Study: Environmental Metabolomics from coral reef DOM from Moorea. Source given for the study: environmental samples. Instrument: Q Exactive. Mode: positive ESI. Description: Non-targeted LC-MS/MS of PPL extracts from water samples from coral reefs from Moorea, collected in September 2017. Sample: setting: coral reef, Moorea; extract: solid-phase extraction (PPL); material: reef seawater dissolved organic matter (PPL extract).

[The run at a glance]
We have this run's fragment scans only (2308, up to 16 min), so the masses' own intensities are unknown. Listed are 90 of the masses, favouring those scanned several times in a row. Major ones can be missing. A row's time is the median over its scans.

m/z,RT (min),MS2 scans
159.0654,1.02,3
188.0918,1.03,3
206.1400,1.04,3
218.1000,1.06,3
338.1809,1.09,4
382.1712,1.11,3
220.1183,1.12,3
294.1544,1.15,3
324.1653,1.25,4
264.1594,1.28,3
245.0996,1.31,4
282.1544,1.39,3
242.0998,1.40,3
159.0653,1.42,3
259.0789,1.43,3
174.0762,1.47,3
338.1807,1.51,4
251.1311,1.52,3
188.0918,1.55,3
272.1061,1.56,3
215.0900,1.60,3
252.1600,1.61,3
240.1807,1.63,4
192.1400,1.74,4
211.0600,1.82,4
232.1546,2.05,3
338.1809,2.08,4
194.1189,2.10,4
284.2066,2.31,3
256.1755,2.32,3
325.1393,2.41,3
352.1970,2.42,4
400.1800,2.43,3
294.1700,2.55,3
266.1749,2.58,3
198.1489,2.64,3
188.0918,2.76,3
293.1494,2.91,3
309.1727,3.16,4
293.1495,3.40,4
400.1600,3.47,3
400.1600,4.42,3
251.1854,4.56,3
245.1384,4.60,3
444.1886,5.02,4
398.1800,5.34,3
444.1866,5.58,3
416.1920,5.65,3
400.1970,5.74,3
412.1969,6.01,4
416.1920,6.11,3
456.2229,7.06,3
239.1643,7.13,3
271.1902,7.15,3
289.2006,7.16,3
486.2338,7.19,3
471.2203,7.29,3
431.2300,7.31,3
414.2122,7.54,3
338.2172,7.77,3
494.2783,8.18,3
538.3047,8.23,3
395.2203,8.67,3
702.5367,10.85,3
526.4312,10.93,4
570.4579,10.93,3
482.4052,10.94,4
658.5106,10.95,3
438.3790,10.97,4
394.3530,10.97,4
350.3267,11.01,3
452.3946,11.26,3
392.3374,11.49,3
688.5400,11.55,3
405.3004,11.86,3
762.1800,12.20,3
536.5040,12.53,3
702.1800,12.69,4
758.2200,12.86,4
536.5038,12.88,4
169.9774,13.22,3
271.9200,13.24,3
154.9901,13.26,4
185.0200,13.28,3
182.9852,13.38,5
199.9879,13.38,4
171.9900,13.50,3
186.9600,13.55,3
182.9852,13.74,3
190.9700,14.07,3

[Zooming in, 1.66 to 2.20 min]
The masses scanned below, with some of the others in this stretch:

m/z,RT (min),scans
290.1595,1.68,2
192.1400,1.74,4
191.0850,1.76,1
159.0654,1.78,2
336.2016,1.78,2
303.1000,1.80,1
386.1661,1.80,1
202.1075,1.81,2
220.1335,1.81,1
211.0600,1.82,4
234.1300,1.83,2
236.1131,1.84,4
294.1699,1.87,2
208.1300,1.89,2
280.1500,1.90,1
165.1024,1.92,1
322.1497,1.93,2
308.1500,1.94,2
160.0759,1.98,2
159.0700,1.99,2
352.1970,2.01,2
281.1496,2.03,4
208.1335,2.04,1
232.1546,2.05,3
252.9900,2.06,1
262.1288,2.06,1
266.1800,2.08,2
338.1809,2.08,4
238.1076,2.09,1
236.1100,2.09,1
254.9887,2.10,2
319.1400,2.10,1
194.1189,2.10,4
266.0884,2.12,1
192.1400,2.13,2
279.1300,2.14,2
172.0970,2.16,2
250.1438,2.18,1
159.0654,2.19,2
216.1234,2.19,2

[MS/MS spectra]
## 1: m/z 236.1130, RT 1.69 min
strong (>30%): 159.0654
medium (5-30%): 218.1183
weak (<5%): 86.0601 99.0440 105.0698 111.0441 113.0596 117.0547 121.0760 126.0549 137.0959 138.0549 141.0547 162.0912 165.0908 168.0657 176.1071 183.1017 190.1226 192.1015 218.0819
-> [M+NH4]+ of C9H14O6, probably triacetin, CC(=O)OCC(COC(C)=O)OC(C)=O. (p = 0.80).
Ranked candidates for C9H14O6 [M+NH4]+: 0.80 triacetin, CC(=O)OCC(COC(C)=O)OC(C)=O; 0.04 1,1-diacetyloxypropan-2-yl acetate, CC(=O)OC(C)C(OC(C)=O)OC(C)=O; 0.16 not listed

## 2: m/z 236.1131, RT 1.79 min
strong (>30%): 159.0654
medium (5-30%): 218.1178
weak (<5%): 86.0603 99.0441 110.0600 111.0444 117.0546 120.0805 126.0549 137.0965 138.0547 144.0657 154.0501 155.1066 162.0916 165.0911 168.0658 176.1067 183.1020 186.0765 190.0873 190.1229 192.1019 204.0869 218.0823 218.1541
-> [M+NH4]+ of C9H14O6, probably triacetin, CC(=O)OCC(COC(C)=O)OC(C)=O. (p = 0.81).
Ranked candidates for C9H14O6 [M+NH4]+: 0.81 triacetin, CC(=O)OCC(COC(C)=O)OC(C)=O; 0.04 1,1-diacetyloxypropan-2-yl acetate, CC(=O)OC(C)C(OC(C)=O)OC(C)=O; 0.15 not listed

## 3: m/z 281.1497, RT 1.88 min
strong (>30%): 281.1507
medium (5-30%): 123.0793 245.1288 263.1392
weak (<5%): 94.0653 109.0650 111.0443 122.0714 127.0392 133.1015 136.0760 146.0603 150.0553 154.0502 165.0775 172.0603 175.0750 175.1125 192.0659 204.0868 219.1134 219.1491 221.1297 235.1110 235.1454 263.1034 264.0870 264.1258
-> Fragment formulas: 263.1392 C14H19N2O3+, 245.1288 C14H17N2O2+. Composition C14H21N2O4+; not identified further. (p = 1.00)

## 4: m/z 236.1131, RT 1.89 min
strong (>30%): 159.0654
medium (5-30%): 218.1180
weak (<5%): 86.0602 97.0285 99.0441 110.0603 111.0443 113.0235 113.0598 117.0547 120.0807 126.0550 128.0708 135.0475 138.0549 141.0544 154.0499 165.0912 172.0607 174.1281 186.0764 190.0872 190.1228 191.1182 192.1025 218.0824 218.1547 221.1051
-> [M+NH4]+ of C9H14O6, probably triacetin, CC(=O)OCC(COC(C)=O)OC(C)=O. (p = 0.81).
Ranked candidates for C9H14O6 [M+NH4]+: 0.81 triacetin, CC(=O)OCC(COC(C)=O)OC(C)=O; 0.04 1,1-diacetyloxypropan-2-yl acetate, CC(=O)OC(C)C(OC(C)=O)OC(C)=O; 0.15 not listed

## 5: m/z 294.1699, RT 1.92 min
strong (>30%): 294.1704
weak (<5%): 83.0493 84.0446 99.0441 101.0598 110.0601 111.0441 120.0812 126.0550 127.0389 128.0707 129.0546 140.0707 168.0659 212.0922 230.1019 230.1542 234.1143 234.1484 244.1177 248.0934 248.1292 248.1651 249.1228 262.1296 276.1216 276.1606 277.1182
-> Neutral losses: H2O to 276.1606, C2H6O to 248.1292, C2H4O2 to 234.1484, CH2O2 + H2O to 230.1542. Ion formula probably C16H24NO4+. (p = 0.75)

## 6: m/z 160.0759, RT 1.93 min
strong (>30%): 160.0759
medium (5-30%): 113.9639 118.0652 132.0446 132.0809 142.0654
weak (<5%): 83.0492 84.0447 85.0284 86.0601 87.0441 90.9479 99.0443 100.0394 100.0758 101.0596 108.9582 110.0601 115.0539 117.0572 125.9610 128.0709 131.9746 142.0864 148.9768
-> Composition C10H10NO+; not identified further. (p = 1.00)

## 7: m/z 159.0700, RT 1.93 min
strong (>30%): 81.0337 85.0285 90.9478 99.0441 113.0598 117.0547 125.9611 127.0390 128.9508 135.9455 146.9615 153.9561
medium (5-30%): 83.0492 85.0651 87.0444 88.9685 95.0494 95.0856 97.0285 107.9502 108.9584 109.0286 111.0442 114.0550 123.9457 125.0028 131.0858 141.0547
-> Reads as inorganic or metal-containing ion. A better scan would help confirm this. (p = 0.78)

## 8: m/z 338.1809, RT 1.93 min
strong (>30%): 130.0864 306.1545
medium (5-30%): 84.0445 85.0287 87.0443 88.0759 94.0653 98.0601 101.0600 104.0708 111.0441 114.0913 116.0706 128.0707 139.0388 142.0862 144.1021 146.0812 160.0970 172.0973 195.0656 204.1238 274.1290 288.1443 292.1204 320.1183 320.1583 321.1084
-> Ion C14H28NO8+, likely [M+H]+ of C14H27NO8; structure open. (p = 0.99)

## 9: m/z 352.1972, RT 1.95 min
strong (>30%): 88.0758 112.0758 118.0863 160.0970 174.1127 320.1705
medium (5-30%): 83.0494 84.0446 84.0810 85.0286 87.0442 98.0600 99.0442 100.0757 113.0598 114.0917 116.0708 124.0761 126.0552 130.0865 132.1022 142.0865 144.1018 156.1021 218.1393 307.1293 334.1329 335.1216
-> Ion C15H30NO8+, likely [M+H]+ of C15H29NO8; structure open. (p = 0.97) Class: Organooxygen compounds.

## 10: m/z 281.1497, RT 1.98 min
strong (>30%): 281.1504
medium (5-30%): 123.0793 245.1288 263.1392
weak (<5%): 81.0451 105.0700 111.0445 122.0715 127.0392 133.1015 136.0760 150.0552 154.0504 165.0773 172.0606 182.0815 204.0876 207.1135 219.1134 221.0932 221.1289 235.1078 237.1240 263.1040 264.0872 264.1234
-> Composition C14H21N2O4+; not identified further. (p = 1.00)

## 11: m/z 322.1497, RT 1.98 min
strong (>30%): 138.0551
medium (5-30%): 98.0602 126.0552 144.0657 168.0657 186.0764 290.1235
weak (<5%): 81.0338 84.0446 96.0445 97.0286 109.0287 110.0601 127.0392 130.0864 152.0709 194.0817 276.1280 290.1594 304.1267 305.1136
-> Fragments: 168.0657 C8H10NO3+, 138.0551 C7H8NO2+. Ion C13H24NO8+, likely [M+H]+ of C13H23NO8; structure open. (p = 0.99) Class: Organooxygen compounds.

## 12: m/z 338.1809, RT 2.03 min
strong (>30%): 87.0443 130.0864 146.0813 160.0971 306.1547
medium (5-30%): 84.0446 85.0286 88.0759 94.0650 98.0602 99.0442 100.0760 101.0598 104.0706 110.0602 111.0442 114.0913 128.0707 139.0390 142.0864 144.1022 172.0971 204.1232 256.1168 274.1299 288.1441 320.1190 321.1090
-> Fragments: 306.1547 C13H24NO7+, 130.0864 C6H12NO2+. Ion C14H28NO8+, likely [M+H]+ of C14H27NO8; structure open. (p = 0.99)

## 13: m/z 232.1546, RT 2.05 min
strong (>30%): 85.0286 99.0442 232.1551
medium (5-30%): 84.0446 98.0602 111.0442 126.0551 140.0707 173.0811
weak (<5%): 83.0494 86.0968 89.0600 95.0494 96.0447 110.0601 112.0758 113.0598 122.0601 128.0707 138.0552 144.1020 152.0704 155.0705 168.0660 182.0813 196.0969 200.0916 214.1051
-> Fragments are those of a acylcarnitine. Mass fits CAR 4:0, C11H21NO4, as [M+H]+.

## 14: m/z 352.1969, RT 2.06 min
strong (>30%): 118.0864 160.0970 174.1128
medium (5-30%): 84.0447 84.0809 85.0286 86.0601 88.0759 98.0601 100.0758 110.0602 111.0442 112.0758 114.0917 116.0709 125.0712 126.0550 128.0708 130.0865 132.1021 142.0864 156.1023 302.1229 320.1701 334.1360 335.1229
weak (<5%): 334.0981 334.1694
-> Assigned ions: 174.1128 C8H16NO3+, 118.0864 C5H12NO2+. Ion C15H30NO8+, likely [M+H]+ of C15H29NO8; structure open. (p = 0.97)

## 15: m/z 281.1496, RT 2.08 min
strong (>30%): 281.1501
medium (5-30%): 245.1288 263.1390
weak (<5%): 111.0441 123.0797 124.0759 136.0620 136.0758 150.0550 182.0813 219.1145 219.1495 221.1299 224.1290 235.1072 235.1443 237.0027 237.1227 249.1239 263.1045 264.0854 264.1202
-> Composition C14H21N2O4+; not identified further. (p = 0.99).
Ranked candidates for C14H20N2O4 [M+H]+: 0.16 NCCCC(NC(Cc1ccccc1)C(=O)O)C(=O)O; 0.09 2,5-bis(propylamino)terephthalic acid, CCCNc1cc(C(=O)O)c(NCCC)cc1C(=O)O; 0.75 not listed

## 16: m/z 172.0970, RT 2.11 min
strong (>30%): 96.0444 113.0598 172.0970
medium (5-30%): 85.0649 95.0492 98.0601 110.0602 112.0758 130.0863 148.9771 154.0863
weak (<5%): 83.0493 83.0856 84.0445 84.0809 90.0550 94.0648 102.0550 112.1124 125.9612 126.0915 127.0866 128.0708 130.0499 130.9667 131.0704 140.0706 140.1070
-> Composition C8H14NO3+; not identified further. (p = 0.99)

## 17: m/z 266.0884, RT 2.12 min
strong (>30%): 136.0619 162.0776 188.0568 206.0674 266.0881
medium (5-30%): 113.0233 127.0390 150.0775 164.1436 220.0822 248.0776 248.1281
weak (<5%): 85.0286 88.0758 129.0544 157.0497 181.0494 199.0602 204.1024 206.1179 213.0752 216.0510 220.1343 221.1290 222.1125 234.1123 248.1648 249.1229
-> Ion C10H12N5O4+, likely [M+H]+ of C10H11N5O4; structure open. (p = 0.89) Class: Carboxylic acids and derivatives.

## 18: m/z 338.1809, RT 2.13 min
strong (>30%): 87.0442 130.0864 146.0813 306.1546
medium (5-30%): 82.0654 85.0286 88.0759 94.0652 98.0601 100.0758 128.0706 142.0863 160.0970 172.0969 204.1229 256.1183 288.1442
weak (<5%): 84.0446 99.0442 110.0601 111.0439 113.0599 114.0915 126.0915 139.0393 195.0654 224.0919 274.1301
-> Composition C14H28NO8+; not identified further. (p = 1.00)

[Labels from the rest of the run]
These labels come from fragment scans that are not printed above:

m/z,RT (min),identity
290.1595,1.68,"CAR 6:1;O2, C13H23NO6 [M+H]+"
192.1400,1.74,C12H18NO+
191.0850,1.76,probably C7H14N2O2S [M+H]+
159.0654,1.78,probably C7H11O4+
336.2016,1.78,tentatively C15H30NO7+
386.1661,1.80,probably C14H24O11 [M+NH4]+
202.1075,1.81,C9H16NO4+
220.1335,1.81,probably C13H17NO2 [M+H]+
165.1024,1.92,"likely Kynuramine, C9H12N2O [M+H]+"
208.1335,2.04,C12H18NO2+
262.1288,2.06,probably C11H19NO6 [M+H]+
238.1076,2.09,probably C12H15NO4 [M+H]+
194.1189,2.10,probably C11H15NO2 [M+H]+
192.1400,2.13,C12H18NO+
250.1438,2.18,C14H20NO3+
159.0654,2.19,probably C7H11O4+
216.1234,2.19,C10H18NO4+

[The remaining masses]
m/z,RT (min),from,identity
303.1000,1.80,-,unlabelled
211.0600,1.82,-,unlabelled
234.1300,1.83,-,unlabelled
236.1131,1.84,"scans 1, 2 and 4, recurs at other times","likely triacetin, C9H14O6 [M+NH4]+ (perhaps background, or a peak's tail)"
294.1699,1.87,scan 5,tentatively C16H24NO4+
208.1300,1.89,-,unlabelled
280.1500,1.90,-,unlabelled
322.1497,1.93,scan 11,probably C13H23NO8 [M+H]+
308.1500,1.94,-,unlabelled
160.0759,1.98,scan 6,C10H10NO+
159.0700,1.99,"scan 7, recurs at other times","probably an inorganic or metal-containing ion (perhaps background, or a peak's tail)"
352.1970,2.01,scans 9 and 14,probably C15H29NO8 [M+H]+
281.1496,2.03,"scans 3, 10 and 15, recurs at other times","C14H21N2O4+ (perhaps background, or a peak's tail)"
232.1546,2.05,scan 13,"CAR 4:0, C11H21NO4 [M+H]+"
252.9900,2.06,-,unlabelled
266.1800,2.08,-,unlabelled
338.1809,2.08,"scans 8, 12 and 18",probably C14H27NO8 [M+H]+
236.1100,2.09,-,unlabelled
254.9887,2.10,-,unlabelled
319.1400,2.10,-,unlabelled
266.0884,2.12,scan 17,probably C10H11N5O4 [M+H]+
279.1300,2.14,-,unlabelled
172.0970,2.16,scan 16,C8H14NO3+